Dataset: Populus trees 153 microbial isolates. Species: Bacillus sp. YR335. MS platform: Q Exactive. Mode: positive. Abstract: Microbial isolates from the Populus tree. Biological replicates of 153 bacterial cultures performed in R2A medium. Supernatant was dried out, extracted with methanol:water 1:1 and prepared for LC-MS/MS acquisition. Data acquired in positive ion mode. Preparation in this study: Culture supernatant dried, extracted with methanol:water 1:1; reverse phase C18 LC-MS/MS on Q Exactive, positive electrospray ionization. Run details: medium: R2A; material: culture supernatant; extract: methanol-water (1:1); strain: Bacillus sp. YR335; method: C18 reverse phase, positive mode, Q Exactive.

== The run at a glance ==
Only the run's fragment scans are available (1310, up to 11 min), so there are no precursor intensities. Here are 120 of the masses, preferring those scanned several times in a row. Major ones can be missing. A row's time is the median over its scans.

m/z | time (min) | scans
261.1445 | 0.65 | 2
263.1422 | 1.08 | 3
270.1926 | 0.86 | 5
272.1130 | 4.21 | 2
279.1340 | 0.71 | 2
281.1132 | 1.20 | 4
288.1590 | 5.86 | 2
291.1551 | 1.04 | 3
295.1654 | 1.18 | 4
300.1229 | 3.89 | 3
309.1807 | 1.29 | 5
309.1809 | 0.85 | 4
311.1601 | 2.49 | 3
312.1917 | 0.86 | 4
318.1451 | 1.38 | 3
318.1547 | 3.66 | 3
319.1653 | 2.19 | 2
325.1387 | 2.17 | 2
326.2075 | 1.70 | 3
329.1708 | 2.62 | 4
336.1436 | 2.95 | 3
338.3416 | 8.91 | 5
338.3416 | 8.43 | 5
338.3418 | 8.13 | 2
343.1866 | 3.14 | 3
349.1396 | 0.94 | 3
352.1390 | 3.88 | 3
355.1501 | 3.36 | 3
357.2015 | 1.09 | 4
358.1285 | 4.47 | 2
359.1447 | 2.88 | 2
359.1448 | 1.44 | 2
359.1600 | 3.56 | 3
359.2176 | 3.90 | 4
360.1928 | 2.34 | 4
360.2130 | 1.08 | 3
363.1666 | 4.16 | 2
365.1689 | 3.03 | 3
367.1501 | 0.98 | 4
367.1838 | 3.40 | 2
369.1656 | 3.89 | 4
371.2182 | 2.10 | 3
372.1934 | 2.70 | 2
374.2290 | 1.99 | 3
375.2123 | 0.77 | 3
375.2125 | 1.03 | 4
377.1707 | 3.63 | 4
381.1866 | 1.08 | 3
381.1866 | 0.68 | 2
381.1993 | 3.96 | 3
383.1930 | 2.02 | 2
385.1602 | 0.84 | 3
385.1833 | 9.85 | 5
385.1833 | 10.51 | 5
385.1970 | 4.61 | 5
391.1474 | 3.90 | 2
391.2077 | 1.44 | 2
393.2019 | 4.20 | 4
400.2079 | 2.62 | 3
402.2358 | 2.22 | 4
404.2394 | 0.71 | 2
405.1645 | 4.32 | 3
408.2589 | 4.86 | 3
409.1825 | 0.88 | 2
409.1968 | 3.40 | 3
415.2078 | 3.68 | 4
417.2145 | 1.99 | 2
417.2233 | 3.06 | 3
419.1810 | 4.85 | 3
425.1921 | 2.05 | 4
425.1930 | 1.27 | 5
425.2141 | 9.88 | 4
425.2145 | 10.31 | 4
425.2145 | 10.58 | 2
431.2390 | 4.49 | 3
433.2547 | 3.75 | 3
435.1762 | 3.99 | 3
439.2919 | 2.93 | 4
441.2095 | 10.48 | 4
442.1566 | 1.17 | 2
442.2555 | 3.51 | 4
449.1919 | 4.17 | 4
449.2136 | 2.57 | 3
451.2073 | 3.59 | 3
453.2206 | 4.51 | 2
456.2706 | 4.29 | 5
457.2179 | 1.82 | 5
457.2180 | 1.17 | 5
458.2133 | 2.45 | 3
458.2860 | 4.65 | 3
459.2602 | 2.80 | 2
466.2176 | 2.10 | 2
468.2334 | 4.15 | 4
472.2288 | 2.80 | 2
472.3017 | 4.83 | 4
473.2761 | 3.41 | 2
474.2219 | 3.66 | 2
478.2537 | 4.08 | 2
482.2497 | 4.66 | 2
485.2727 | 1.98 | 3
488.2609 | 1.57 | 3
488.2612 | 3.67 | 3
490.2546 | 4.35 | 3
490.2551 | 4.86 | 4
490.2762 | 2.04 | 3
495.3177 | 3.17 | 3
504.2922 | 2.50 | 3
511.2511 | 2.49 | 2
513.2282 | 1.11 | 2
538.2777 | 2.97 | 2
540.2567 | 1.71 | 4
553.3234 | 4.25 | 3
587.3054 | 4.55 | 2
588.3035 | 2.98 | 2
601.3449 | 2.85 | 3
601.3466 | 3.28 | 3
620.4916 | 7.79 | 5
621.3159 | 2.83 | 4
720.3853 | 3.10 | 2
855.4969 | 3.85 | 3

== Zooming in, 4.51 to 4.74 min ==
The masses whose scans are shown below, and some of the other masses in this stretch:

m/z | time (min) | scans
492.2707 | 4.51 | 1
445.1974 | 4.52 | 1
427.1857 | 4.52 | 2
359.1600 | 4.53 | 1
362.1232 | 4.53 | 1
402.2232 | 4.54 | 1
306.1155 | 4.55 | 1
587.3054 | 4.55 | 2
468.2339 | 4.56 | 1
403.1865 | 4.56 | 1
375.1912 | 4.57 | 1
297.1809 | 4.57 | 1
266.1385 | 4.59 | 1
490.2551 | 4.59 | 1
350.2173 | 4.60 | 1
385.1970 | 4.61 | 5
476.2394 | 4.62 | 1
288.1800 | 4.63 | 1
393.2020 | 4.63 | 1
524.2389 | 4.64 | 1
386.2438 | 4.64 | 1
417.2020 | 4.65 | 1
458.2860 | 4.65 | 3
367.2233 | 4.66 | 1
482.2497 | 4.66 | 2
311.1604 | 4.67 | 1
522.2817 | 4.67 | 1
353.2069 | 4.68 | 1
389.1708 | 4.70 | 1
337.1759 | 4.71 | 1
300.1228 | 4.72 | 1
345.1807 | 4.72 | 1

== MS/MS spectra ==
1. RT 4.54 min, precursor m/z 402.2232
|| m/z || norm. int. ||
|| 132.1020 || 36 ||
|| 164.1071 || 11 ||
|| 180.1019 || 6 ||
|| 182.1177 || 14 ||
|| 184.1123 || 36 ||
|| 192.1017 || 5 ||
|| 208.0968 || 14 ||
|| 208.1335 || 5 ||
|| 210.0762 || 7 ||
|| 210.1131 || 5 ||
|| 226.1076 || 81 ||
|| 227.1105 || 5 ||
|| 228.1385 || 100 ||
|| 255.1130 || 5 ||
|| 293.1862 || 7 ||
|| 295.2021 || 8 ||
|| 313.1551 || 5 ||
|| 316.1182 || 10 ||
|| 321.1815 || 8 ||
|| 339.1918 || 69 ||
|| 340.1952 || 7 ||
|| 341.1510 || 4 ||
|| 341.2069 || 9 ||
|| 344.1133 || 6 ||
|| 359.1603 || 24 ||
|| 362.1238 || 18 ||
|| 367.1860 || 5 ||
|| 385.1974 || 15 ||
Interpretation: Ion C18H32N3O7+, likely [M+NH4]+ of C18H28N2O7; structure open.
Peak formulas, by exact mass: 132.1020 = C6H14NO2+; 164.1071 = C10H14NO+; 180.1019 = C10H14NO2+; 182.1177 = C10H16NO2+; 184.1123 = C13H14N+; 192.1017 = C11H14NO2+; 208.0968 = C11H14NO3+; 208.1335 = C12H18NO2+; 210.0762 = C10H12NO4+; 210.1131 = C11H16NO3+; 226.1076 = C11H16NO4+; 228.1385 = C15H18NO+; 255.1130 = C15H15N2O2+; 293.1862 = C16H25N2O3+; 295.2021 = C16H27N2O3+; 313.1551 = C18H21N2O3+; 321.1815 = C17H25N2O4+; 339.1918 = C17H27N2O5+; 341.2069 = C17H29N2O5+; 367.1860 = C18H27N2O6+; 385.1974 = C18H29N2O7+

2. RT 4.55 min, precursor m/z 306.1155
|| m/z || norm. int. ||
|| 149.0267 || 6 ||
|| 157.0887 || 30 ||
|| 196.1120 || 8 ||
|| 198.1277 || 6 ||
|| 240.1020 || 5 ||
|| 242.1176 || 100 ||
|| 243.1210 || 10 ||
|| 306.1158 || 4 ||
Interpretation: Candidate ion formulas, none certain: C16H20NO3S+, score 0.88. The first would be C16H19NO3S as [M+H]+. Assuming C16H20NO3S+: assigned product ions: 242.1176 C15H16NO2+, 240.1020 C15H14NO2+, 198.1277 C14H16N+, 196.1120 C14H14N+, 149.0267 C5H9O3S+.

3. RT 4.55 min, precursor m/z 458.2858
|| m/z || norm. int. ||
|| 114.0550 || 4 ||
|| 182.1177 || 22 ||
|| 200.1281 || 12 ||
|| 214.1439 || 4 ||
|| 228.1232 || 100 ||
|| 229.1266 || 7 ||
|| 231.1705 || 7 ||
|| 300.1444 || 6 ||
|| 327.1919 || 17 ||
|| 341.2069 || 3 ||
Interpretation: Ion C22H40N3O7+, likely [M+H]+ of C22H39N3O7; structure open.
Peak formulas, by exact mass: 182.1177 = C10H16NO2+; 200.1281 = C10H18NO3+; 214.1439 = C11H20NO3+; 228.1232 = C11H18NO4+; 231.1705 = C11H23N2O3+; 300.1444 = C14H22NO6+; 327.1919 = C16H27N2O5+

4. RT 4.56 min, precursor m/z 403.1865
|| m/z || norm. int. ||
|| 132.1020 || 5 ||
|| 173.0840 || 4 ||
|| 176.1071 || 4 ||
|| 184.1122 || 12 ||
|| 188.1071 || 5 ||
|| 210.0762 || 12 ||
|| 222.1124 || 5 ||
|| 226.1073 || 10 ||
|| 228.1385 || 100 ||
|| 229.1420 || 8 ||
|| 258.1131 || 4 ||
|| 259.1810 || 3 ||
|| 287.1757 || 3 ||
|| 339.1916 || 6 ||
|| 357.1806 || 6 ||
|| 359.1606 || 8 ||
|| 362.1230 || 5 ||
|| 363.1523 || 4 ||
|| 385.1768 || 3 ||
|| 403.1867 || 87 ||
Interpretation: Ion C21H27N2O6+, likely [M+H]+ of C21H26N2O6; structure open.
Peak formulas, by exact mass: 132.1020 = C6H14NO2+; 176.1071 = C11H14NO+; 184.1122 = C13H14N+; 188.1071 = C12H14NO+; 210.0762 = C10H12NO4+; 222.1124 = C12H16NO3+; 226.1073 = C11H16NO4+; 228.1385 = C15H18NO+; 258.1131 = C15H16NO3+; 357.1806 = C20H25N2O4+; 359.1606 = C19H23N2O5+; 403.1867 = C21H27N2O6+ precursor

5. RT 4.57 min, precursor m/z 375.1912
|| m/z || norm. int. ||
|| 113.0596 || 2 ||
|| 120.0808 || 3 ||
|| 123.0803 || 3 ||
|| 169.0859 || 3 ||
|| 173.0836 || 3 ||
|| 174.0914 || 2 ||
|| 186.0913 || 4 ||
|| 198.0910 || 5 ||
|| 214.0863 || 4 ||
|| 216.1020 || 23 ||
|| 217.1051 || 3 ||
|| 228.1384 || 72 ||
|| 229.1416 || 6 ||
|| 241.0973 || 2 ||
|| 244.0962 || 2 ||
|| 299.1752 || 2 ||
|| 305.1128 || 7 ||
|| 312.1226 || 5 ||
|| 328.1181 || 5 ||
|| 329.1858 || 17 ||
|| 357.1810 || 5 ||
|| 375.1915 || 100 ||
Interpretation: Ion C20H27N2O5+, likely [M+H]+ of C20H26N2O5; structure open.
Peak formulas, by exact mass: 123.0803 = C8H11O+; 169.0859 = C9H13O3+; 186.0913 = C12H12NO+; 198.0910 = C13H12NO+; 214.0863 = C13H12NO2+; 216.1020 = C13H14NO2+; 228.1384 = C15H18NO+; 305.1128 = C15H17N2O5+; 312.1226 = C18H18NO4+; 329.1858 = C19H25N2O3+; 357.1810 = C20H25N2O4+; 375.1915 = C20H27N2O5+ precursor

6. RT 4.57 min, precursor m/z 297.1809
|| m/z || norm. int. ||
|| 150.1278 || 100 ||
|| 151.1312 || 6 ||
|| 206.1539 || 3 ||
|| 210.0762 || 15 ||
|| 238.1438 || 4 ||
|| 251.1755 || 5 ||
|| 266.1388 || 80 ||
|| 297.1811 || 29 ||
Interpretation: Ion C15H25N2O4+, likely [M+H]+ of C15H24N2O4; structure open. Class: Carboxylic acids and derivatives.
Peak formulas, by exact mass: 150.1278 = C10H16N+; 210.0762 = C10H12NO4+; 238.1438 = C13H20NO3+; 251.1755 = C14H23N2O2+; 266.1388 = C14H20NO4+; 297.1811 = C15H25N2O4+ precursor

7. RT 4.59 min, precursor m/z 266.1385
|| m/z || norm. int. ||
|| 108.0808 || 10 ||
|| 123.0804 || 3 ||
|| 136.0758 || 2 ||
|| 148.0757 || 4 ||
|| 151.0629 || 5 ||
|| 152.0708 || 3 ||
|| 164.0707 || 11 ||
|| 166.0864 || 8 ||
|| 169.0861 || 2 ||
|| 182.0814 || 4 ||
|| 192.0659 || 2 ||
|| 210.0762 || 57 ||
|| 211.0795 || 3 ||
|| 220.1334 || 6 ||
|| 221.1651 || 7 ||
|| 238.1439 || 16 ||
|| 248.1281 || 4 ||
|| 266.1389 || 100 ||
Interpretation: Ion formula C14H20NO4+; adduct and structure open.
Peak formulas, by exact mass: 108.0808 = C7H10N+; 123.0804 = C8H11O+; 148.0757 = C9H10NO+; 152.0708 = C8H10NO2+; 164.0707 = C9H10NO2+; 166.0864 = C9H12NO2+; 169.0861 = C9H13O3+; 182.0814 = C9H12NO3+; 192.0659 = C10H10NO3+; 210.0762 = C10H12NO4+; 220.1334 = C13H18NO2+; 238.1439 = C13H20NO3+; 248.1281 = C14H18NO3+; 266.1389 = C14H20NO4+ precursor

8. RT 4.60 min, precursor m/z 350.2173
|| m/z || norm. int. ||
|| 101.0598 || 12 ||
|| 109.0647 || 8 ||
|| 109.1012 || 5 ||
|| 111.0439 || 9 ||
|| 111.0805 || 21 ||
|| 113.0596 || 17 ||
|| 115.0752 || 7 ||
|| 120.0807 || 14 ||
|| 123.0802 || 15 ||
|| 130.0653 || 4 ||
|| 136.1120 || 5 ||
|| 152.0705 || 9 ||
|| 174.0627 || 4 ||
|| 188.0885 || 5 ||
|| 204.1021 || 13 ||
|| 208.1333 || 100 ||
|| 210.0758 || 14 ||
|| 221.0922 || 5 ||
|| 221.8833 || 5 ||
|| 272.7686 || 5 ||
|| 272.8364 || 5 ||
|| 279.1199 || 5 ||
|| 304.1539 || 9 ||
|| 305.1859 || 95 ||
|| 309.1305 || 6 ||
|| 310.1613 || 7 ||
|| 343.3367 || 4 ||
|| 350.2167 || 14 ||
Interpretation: Low-mass fragments fit 136.1120 C9H14N+, 123.0802 C8H11O+, 115.0752 C6H11O2+, 113.0596 C6H9O2+, 111.0805 C7H11O+, 111.0439 C6H7O2+, 109.1012 C8H13+, 109.0647 C7H9O+, 101.0598 C5H9O2+.

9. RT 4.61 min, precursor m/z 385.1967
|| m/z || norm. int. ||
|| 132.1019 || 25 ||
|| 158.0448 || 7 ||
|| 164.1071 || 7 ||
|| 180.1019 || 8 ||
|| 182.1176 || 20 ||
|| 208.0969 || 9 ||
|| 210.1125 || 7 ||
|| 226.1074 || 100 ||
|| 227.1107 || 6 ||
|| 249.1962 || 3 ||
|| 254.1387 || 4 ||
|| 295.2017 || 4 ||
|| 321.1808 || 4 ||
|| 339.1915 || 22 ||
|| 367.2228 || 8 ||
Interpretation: Elutes with scan 1, and together they fit one molecule, C18H28N2O7, as [M+NH4]+ there and [M+H]+ here. The ion is then C18H29N2O7+.
Peak formulas, by exact mass: 132.1019 = C6H14NO2+; 158.0448 = C6H8NO4+; 164.1071 = C10H14NO+; 180.1019 = C10H14NO2+; 182.1176 = C10H16NO2+; 208.0969 = C11H14NO3+; 210.1125 = C11H16NO3+; 226.1074 = C11H16NO4+; 254.1387 = C13H20NO4+; 295.2017 = C16H27N2O3+; 339.1915 = C17H27N2O5+

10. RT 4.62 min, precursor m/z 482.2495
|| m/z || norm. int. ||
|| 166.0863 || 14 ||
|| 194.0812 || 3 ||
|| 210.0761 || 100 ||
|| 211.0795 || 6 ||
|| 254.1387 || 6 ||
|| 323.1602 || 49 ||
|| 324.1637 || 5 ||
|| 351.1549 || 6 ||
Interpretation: Candidate ion formulas, none certain: C23H36N3O8+, score 0.34.

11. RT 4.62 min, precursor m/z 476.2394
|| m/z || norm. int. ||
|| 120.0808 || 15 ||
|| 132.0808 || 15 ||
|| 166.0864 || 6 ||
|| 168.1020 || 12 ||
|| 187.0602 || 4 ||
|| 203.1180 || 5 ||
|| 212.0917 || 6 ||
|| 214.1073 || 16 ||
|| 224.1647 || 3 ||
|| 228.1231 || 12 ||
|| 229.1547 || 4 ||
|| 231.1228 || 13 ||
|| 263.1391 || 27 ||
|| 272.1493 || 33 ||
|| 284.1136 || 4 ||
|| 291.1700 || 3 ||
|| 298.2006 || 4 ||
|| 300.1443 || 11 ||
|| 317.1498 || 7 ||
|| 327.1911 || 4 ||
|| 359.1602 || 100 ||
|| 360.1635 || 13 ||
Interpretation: Low-mass fragments fit 132.0808 C9H10N+. Candidate ion formulas, none certain: C24H34N3O7+, score 0.47.

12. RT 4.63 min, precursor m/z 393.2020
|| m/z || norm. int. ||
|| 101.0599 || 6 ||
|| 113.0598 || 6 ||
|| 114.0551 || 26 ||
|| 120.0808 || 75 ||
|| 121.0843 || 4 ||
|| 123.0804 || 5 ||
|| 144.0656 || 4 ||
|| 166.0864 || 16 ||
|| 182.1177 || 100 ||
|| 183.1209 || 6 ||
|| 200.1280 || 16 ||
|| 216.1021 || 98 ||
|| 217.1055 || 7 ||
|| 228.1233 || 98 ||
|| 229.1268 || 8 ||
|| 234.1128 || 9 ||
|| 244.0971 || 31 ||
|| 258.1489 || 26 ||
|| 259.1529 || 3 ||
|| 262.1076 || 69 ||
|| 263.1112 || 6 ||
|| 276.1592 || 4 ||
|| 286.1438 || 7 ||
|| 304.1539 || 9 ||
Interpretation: Ion C20H29N2O6+, likely [M+H]+ of C20H28N2O6; structure open.
Peak formulas, by exact mass: 101.0599 = C5H9O2+; 113.0598 = C6H9O2+; 114.0551 = C5H8NO2+; 123.0804 = C8H11O+; 166.0864 = C9H12NO2+; 182.1177 = C10H16NO2+; 200.1280 = C10H18NO3+; 216.1021 = C13H14NO2+; 228.1233 = C11H18NO4+; 234.1128 = C13H16NO3+; 244.0971 = C14H14NO3+; 258.1489 = C16H20NO2+; 262.1076 = C14H16NO4+; 286.1438 = C17H20NO3+; 304.1539 = C17H22NO4+

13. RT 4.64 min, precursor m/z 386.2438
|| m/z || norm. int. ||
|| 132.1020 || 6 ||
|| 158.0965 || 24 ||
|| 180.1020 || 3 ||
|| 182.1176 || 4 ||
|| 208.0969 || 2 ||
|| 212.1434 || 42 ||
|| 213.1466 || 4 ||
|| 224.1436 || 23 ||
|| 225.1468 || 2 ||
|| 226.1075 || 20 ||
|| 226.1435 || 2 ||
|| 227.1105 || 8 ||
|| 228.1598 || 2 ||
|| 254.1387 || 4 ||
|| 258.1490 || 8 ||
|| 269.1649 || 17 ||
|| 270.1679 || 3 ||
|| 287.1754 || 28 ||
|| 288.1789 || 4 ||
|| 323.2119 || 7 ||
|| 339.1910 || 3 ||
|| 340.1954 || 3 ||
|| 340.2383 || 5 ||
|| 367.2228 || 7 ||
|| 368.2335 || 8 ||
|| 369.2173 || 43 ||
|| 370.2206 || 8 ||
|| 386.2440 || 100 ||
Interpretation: Ion C22H32N3O3+, likely [M+H]+ of C22H31N3O3; structure open.
Peak formulas, by exact mass: 132.1020 = C6H14NO2+; 158.0965 = C11H12N+; 180.1020 = C10H14NO2+; 182.1176 = C10H16NO2+; 208.0969 = C11H14NO3+; 212.1434 = C15H18N+; 224.1436 = C16H18N+; 226.1435 = C12H20NO3+; 228.1598 = C12H22NO3+; 258.1490 = C16H20NO2+; 269.1649 = C17H21N2O+; 287.1754 = C17H23N2O2+; 323.2119 = C21H27N2O+; 340.2383 = C21H30N3O+; 368.2335 = C22H30N3O2+; 369.2173 = C22H29N2O3+; 386.2440 = C22H32N3O3+ precursor

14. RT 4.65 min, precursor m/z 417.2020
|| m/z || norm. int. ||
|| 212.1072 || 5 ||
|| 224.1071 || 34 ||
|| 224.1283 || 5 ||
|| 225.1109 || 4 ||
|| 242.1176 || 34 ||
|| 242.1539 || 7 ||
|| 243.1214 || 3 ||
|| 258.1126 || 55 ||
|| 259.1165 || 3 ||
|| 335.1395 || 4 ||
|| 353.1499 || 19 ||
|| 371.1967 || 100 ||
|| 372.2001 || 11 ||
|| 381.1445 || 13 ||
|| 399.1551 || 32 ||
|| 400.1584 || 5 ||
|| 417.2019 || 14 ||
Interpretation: Ion C22H29N2O6+, likely [M+H]+ of C22H28N2O6; structure open.
Peak formulas, by exact mass: 212.1072 = C14H14NO+; 224.1071 = C15H14NO+; 224.1283 = C12H18NO3+; 242.1176 = C15H16NO2+; 242.1539 = C16H20NO+; 258.1126 = C15H16NO3+; 353.1499 = C20H21N2O4+; 371.1967 = C21H27N2O4+; 417.2019 = C22H29N2O6+ precursor

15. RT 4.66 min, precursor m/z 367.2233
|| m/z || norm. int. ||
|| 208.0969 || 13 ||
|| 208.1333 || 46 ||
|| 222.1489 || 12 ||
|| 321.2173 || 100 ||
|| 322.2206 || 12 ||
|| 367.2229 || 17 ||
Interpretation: Ion formula C19H31N2O5+; adduct and structure open. Class: Carboxylic acids and derivatives.
Peak formulas, by exact mass: 208.0969 = C11H14NO3+; 208.1333 = C12H18NO2+; 222.1489 = C13H20NO2+; 321.2173 = C18H29N2O3+; 367.2229 = C19H31N2O5+ precursor

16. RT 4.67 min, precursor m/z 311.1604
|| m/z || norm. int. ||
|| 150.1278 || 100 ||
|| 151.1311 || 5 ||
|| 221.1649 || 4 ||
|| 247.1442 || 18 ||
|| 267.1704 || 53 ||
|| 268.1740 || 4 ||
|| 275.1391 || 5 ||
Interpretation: Neutral losses: CO2 to 267.1704, CH2O2 + H2O to 247.1442. Candidate ion formulas, none certain: C15H23N2O5+, score 0.86. The first would be C15H22N2O5 as [M+H]+. Assuming C15H23N2O5+: fragment formulas: 275.1391 C15H19N2O3+, 267.1704 C14H23N2O3+, 247.1442 C14H19N2O2+, 221.1649 C13H21N2O+, 150.1278 C10H16N+.

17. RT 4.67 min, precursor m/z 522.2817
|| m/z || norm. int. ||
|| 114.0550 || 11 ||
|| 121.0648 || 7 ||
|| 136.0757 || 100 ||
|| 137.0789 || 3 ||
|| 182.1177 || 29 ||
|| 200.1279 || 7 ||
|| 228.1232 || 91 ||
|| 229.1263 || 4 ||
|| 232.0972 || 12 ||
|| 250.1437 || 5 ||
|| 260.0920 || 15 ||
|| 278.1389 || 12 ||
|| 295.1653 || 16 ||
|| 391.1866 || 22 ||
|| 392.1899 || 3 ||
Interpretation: Ion C26H40N3O8+, likely [M+H]+ of C26H39N3O8; structure open.
Peak formulas, by exact mass: 114.0550 = C5H8NO2+; 121.0648 = C8H9O+; 136.0757 = C8H10NO+; 182.1177 = C10H16NO2+; 200.1279 = C10H18NO3+; 228.1232 = C11H18NO4+; 232.0972 = C13H14NO3+; 250.1437 = C14H20NO3+; 260.0920 = C14H14NO4+; 278.1389 = C15H20NO4+; 295.1653 = C15H23N2O4+; 391.1866 = C20H27N2O6+

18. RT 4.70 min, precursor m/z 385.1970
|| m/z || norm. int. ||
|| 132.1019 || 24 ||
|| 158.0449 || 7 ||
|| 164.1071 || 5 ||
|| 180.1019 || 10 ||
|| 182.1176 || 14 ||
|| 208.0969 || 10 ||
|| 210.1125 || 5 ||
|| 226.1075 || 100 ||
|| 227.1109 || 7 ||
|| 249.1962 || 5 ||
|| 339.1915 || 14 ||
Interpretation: Appears at about the same time as scan 1, and together they fit one molecule, C18H28N2O7, as [M+NH4]+ there and [M+H]+ here. That would make the ion C18H29N2O7+.
Peak formulas, by exact mass: 132.1019 = C6H14NO2+; 158.0449 = C6H8NO4+; 164.1071 = C10H14NO+; 180.1019 = C10H14NO2+; 182.1176 = C10H16NO2+; 208.0969 = C11H14NO3+; 210.1125 = C11H16NO3+; 226.1075 = C11H16NO4+; 249.1962 = C15H25N2O+; 339.1915 = C17H27N2O5+

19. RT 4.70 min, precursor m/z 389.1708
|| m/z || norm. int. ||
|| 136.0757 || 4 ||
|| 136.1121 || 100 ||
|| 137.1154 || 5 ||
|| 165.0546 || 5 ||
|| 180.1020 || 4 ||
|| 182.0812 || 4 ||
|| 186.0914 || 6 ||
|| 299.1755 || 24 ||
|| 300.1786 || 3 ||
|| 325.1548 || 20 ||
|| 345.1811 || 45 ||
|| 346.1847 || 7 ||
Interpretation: Neutral losses: CO2 to 345.1811, CH2O2 + H2O to 325.1548. Candidate ion formulas, none certain: C20H25N2O6+, score 0.67. The first would be C20H24N2O6 as [M+H]+. Assuming C20H25N2O6+: fragments: 345.1811 C19H25N2O4+, 325.1548 C19H21N2O3+, 299.1755 C18H23N2O2+, 186.0914 C12H12NO+, 182.0812 C9H12NO3+, 165.0546 C9H9O3+, 136.1121 C9H14N+, 136.0757 C8H10NO+.

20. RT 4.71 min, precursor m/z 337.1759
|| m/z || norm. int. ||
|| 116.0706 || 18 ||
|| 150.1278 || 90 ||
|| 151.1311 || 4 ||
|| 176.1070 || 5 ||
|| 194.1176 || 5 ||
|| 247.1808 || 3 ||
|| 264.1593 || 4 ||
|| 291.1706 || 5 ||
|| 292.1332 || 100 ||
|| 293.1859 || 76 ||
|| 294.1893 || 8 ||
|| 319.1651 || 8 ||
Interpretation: Neutral losses: CO2 to 293.1859. Low-mass fragments fit 150.1278 C10H16N+, 116.0706 C5H10NO2+.

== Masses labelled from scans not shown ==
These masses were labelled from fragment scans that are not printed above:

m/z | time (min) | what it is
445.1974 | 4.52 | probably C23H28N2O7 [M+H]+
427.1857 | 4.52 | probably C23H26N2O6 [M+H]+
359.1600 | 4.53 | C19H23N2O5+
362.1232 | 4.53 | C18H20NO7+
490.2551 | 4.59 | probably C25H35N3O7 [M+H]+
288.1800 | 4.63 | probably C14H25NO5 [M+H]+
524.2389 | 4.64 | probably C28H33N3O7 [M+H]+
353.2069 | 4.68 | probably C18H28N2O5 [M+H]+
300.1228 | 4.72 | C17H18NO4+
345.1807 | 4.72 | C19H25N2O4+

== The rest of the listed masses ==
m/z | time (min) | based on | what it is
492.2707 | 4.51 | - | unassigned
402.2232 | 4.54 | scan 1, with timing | probably [M+NH4]+ of the molecule that gives 385.1970 (C18H28N2O7)
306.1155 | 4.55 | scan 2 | unassigned
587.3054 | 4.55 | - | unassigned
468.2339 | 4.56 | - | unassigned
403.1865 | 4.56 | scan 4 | probably C21H26N2O6 [M+H]+
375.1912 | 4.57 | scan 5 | probably C20H26N2O5 [M+H]+
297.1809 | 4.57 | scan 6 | probably C15H24N2O4 [M+H]+
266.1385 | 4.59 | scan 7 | C14H20NO4+
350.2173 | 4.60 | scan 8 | unassigned
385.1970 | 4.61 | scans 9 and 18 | probably C18H28N2O7 [M+H]+
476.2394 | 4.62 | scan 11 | unassigned
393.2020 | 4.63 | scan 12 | probably C20H28N2O6 [M+H]+
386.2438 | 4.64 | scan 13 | probably C22H31N3O3 [M+H]+
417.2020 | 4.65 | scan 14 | probably C22H28N2O6 [M+H]+
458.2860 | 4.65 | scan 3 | probably C22H39N3O7 [M+H]+
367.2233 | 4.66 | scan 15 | C19H31N2O5+
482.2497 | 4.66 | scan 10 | unassigned
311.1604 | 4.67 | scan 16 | unassigned
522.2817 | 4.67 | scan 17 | probably C26H39N3O8 [M+H]+
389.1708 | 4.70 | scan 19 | unassigned
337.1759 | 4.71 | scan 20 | unassigned

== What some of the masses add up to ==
- At 4.61 min, 2 masses probably come from one molecule, C18H28N2O7: 385.1970 [M+H]+ and 402.2232 [M+NH4]+.